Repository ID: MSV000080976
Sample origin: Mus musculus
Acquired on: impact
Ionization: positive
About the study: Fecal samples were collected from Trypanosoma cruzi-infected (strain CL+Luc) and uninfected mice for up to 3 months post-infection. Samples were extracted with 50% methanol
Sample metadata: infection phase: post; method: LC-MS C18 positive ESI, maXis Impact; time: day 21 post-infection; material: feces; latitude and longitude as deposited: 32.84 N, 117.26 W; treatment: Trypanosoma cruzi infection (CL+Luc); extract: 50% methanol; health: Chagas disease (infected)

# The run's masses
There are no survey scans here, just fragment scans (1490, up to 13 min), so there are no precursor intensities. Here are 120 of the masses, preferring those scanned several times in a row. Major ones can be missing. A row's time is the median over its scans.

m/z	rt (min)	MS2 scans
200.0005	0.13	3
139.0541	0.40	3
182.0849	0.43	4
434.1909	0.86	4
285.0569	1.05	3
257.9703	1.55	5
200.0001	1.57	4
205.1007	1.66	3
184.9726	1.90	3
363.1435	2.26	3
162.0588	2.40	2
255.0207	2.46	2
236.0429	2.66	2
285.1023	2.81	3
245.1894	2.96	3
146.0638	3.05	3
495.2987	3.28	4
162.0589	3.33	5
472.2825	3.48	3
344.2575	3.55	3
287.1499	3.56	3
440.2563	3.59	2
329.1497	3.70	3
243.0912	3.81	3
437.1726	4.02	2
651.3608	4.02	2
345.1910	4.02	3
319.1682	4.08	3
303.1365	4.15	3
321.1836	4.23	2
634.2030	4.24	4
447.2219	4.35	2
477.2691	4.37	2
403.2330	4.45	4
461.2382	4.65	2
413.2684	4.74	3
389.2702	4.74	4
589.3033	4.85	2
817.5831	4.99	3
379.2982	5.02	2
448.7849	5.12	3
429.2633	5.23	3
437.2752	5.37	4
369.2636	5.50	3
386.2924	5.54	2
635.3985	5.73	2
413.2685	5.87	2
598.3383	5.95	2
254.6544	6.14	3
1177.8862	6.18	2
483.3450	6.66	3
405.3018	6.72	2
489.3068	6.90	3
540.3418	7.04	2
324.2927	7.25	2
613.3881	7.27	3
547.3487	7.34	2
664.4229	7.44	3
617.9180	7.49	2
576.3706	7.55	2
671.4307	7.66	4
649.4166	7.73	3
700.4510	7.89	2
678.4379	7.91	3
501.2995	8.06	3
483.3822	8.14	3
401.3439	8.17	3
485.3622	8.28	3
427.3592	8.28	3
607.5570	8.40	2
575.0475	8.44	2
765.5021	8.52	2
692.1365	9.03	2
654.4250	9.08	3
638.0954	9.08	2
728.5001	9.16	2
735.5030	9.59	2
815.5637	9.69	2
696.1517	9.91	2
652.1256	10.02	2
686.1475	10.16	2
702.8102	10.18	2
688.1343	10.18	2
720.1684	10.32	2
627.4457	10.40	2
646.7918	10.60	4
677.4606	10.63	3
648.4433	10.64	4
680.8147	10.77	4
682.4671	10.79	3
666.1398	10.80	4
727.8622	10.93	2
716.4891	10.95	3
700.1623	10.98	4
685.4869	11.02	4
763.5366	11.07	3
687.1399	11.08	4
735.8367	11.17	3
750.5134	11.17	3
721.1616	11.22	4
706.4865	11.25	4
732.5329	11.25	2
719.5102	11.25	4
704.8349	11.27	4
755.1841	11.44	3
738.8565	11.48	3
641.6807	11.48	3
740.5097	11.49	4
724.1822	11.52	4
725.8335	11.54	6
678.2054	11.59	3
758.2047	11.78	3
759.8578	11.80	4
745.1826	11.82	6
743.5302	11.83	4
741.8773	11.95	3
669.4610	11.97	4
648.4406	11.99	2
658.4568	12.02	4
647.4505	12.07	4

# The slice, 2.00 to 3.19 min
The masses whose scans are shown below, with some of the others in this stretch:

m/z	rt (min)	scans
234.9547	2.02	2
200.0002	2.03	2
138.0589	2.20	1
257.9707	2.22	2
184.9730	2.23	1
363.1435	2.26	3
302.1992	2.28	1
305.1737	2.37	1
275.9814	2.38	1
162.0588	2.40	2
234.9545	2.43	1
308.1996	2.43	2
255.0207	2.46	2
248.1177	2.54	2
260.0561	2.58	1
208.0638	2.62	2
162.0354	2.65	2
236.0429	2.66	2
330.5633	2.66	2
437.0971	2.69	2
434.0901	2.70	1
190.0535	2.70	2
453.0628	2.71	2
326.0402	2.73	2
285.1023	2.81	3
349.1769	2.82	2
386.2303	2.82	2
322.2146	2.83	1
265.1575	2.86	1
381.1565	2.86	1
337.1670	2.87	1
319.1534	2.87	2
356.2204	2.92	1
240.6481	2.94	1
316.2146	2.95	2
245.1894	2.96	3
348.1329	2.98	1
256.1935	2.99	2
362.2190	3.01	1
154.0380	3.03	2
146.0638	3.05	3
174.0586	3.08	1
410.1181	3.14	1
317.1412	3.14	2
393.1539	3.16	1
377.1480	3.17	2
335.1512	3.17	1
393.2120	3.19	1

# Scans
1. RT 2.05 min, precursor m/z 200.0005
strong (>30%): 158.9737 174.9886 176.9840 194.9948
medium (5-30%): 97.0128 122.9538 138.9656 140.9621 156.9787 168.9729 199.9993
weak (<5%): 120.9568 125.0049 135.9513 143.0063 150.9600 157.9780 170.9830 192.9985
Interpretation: Reads as inorganic or metal-containing ion. Confidence 0.80.

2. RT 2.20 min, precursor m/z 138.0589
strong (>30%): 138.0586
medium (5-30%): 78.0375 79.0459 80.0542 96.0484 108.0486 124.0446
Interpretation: Losses from the precursor: CH2O to 108.0486, C2H2O to 96.0484, C2H4O2 to 78.0375.

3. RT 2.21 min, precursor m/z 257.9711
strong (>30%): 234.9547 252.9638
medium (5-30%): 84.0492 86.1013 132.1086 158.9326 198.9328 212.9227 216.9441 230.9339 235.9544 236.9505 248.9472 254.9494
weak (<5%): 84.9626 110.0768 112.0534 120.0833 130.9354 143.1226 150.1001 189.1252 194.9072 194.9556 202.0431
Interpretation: Reads as inorganic or metal-containing ion. Confidence 0.80.

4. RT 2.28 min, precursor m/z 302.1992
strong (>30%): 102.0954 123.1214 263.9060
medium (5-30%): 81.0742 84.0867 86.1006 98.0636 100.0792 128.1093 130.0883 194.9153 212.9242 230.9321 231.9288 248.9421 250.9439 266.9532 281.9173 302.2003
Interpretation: Best ion formula, uncertain: C15H28NO5+. A better scan would help confirm this. Much of the strong signal is not assigned to this ion.

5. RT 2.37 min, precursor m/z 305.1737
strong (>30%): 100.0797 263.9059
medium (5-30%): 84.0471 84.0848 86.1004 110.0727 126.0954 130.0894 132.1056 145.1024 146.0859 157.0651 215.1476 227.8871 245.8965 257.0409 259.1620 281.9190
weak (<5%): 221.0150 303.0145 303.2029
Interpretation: Best ion formula, uncertain: C13H25N2O6+. A better scan would help confirm this. Much of the strong signal is not assigned to this ion.

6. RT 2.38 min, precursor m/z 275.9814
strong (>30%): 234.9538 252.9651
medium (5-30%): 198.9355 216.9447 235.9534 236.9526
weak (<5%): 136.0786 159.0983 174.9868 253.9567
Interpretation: Reads as inorganic or metal-containing ion. Confidence 0.80.

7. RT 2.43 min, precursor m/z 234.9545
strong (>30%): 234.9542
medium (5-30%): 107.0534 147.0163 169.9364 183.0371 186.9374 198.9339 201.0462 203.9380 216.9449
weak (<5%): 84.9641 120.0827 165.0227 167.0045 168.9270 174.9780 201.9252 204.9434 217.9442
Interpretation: Reads as inorganic or metal-containing ion. A better scan would help confirm this. Confidence 0.66.

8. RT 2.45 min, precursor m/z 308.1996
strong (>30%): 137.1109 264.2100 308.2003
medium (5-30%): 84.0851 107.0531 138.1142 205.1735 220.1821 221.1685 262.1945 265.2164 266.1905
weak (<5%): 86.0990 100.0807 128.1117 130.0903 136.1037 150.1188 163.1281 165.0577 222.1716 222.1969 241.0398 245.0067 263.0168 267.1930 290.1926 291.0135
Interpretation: Best ion formula, uncertain: C16H26N3O3+. A better scan would help confirm this.

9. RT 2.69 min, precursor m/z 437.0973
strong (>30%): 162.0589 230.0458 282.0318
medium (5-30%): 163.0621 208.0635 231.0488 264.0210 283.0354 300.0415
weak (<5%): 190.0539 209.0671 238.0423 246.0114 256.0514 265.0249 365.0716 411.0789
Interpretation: Best ion formula, uncertain: C20H18N2NaO8+. Confidence 0.87.
Peak formulas, by exact mass:
  230.0458 C12H8NO4+

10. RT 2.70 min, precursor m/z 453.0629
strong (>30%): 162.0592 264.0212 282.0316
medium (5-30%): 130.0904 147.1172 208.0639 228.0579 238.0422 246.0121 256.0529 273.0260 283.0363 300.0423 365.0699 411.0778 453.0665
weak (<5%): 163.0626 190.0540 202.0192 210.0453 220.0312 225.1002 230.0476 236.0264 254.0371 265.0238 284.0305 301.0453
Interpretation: Tentative formulas, best first: C18H17N2O10S+, score 0.25.

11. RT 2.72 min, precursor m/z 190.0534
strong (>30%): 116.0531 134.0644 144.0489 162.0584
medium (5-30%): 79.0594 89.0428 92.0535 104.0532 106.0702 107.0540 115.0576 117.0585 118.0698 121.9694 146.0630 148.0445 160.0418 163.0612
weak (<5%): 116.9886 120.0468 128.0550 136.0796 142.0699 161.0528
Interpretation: Reads as metal adduct ion. Confidence 0.68.

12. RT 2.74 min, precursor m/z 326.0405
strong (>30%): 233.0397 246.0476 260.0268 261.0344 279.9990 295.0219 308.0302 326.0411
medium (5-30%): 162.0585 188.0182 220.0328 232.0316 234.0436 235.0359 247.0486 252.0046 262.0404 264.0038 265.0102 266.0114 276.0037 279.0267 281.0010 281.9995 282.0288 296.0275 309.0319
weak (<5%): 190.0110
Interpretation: [M+H]+ of C11H11N5O3S2, probably Urothion, CSc1c(C(O)CO)sc2nc3nc(N)[nH]c(=O)c3nc12. Confidence 0.80.
Peak formulas, by exact mass:
  190.0110 C5H8N3OS2+
  252.0046 C10H8N2O2S2+•
  261.0344 C10H7N5O2S+•
  276.0037 C10H6N5OS2+
  279.0267 C10H9N5OS2+•
  295.0219 C10H9N5O2S2+•
  308.0302 C11H10N5O2S2+ loss of H2O
  326.0411 C11H12N5O3S2+ (precursor)
Structure candidates for C11H11N5O3S2 [M+H]+, most likely first:
  Urothion, CSc1c(C(O)CO)sc2nc3nc(N)[nH]c(=O)c3nc12 0.80
  none of these 0.20

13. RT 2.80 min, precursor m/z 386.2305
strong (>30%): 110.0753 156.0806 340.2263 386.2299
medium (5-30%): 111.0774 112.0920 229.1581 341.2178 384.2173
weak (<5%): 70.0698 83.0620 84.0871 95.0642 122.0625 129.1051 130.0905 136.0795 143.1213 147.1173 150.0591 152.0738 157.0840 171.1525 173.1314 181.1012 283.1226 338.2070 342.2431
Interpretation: Best ion formula, uncertain: C18H32N3O6+. A better scan would help confirm this. Confidence 0.72.
Peak formulas, by exact mass:
  147.1173 C11H15+
  156.0806 C11H10N+
  181.1012 C14H13+
  338.2070 C17H28N3O4+ loss of CH4O2
  340.2263 C17H30N3O4+ loss of CH2O2
  342.2431 C17H32N3O4+ loss of CO2
  386.2299 C18H32N3O6+ (precursor)

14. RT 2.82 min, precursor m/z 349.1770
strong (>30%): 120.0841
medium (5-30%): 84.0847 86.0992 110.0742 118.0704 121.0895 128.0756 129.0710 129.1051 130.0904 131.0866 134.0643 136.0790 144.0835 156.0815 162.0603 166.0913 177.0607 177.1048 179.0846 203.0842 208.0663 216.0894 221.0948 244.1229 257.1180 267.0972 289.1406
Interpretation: Best ion formula, uncertain: C18H25N2O5+. A better scan would help confirm this. Much of the strong signal is not assigned to this ion.

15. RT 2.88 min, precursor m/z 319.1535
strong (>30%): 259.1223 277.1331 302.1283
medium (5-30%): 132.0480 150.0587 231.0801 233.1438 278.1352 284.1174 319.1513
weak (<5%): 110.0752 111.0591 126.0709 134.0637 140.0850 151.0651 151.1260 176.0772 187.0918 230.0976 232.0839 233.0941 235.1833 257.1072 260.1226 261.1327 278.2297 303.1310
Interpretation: Best ion formula, uncertain: C14H19N6O3+. A better scan would help confirm this. Confidence 0.75.
Peak formulas, by exact mass:
  259.1223 C13H15N4O2+ loss of CH4N2O
  277.1331 C13H17N4O3+ loss of CH2N2
  284.1174 C14H14N5O2+ loss of H2O + NH3
  302.1283 C14H16N5O3+ loss of NH3
  319.1513 C14H19N6O3+ (precursor)

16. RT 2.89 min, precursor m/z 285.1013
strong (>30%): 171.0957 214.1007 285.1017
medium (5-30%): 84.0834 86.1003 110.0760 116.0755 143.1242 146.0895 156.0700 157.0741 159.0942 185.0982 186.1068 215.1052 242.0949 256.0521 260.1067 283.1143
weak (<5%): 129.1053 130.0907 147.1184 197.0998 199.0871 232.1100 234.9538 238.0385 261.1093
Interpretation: Losses from the precursor: HNCO to 242.0949. Tentative formulas, best first: C12H18N2O4P+, score 0.25; C13H18ClN2O3+, score 0.09.

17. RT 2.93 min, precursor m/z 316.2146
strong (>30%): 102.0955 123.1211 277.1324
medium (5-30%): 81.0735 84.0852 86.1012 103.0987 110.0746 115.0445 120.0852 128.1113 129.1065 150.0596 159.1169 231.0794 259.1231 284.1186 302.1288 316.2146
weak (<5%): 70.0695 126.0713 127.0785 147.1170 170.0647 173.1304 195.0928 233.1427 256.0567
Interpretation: Best ion formula, uncertain: C16H30NO5+. A better scan would help confirm this. Much of the strong signal is not assigned to this ion.

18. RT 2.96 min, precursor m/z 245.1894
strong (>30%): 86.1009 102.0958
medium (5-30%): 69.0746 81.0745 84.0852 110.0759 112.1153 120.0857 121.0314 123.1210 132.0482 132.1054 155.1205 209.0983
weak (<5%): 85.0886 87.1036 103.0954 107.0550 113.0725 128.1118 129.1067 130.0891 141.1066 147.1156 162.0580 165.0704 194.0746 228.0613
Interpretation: Best ion formula, uncertain: C12H25N2O3+. A better scan would help confirm this. Much of the strong signal is not assigned to this ion.

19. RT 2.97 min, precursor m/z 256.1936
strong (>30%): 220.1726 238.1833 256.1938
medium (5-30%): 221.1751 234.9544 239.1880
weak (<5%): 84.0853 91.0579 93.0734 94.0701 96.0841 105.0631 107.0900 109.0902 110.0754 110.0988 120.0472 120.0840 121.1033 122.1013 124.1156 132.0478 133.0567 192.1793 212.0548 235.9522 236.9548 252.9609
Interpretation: Ion C14H26NO3+, likely [M+H]+ of C14H25NO3; structure open. A better scan would help confirm this. Confidence 0.86.
Peak formulas, by exact mass:
  220.1726 C14H22NO+ loss of 2 H2O
  238.1833 C14H24NO2+ loss of H2O
  256.1938 C14H26NO3+ (precursor)

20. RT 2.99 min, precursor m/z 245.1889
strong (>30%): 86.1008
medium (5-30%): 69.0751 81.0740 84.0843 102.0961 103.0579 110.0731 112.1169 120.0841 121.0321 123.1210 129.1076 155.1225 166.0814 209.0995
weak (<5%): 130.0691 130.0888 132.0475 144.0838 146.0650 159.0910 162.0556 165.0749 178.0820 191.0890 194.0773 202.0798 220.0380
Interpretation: Best ion formula, uncertain: C12H25N2O3+. A better scan would help confirm this. Much of the strong signal is not assigned to this ion.

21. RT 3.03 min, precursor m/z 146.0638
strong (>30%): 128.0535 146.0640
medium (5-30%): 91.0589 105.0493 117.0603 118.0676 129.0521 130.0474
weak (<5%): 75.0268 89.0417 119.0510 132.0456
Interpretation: Ion C6H12NOS+, likely [M+H]+ of C6H11NOS; structure open. A better scan would help confirm this. Confidence 0.81.
Peak formulas, by exact mass:
  89.0417 C4H9S+ loss of C2H3NO
  91.0589 C4H11S+ loss of C2HNO
  128.0535 C6H10NS+ loss of H2O
  146.0640 C6H12NOS+ (precursor)

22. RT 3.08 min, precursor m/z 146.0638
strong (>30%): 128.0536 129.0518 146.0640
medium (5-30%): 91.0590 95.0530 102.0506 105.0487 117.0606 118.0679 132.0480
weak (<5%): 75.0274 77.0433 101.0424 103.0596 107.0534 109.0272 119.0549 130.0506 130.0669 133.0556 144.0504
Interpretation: Ion C6H12NOS+, likely [M+H]+ of C6H11NOS; structure open. A better scan would help confirm this. Confidence 0.82.
Peak formulas, by exact mass:
  77.0433 C3H9S+ loss of C3H3NO
  91.0590 C4H11S+ loss of C2HNO
  101.0424 C5H9S+ loss of CH3NO
  107.0534 C4H11OS+ loss of C2HN
  128.0536 C6H10NS+ loss of H2O
  132.0480 C5H10NOS+ loss of CH2
  146.0640 C6H12NOS+ (precursor)

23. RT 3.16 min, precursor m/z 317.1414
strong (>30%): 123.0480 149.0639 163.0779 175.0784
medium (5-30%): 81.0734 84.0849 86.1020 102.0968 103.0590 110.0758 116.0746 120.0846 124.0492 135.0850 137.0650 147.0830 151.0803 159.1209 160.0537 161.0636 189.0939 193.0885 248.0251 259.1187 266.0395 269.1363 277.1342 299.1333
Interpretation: Best ion formula, uncertain: C18H21O5+. A better scan would help confirm this. Much of the strong signal is not assigned to this ion.

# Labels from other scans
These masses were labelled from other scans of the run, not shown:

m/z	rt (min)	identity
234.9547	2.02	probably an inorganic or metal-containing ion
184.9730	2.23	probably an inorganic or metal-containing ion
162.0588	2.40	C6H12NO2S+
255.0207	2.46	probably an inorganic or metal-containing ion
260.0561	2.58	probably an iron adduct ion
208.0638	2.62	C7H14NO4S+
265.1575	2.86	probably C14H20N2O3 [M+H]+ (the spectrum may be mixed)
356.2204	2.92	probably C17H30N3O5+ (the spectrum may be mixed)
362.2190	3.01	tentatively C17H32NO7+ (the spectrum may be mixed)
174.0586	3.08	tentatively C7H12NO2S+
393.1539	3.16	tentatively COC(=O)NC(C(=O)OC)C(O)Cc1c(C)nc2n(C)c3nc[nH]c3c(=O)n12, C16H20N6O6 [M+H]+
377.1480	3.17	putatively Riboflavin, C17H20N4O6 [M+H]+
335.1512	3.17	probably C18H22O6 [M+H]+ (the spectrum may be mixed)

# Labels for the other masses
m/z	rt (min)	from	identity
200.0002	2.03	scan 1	probably an inorganic or metal-containing ion
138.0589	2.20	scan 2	no label
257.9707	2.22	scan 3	probably an inorganic or metal-containing ion
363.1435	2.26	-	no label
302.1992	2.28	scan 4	tentatively C15H28NO5+ (the spectrum may be mixed)
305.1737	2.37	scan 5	tentatively C13H25N2O6+ (the spectrum may be mixed)
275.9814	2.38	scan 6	probably an inorganic or metal-containing ion
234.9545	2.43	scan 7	probably an inorganic or metal-containing ion
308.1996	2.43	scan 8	tentatively C16H26N3O3+
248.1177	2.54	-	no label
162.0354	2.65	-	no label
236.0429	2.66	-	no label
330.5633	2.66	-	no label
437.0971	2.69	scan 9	tentatively C20H18N2NaO8+
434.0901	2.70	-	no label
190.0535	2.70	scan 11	probably a metal adduct ion
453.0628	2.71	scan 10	no label
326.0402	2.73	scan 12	likely Urothion, C11H11N5O3S2 [M+H]+
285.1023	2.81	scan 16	no label
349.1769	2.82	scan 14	tentatively C18H25N2O5+ (the spectrum may be mixed)
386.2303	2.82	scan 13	tentatively C18H32N3O6+
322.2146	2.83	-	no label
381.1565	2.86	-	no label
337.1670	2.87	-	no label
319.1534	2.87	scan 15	tentatively C14H19N6O3+
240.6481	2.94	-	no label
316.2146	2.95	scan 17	tentatively C16H30NO5+ (the spectrum may be mixed)
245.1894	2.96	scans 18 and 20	tentatively C12H25N2O3+ (the spectrum may be mixed)
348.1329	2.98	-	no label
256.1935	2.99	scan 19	probably C14H25NO3 [M+H]+
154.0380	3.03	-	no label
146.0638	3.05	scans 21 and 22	probably C6H11NOS [M+H]+
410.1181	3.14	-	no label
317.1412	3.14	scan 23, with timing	probably [M+H-H2O]+ of the molecule that gives 335.1512 (C18H22O6)
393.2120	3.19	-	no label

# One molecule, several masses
- At 3.17 min, 2 masses probably come from one molecule, C18H22O6: 335.1512 [M+H]+ and 317.1412 [M+H-H2O]+.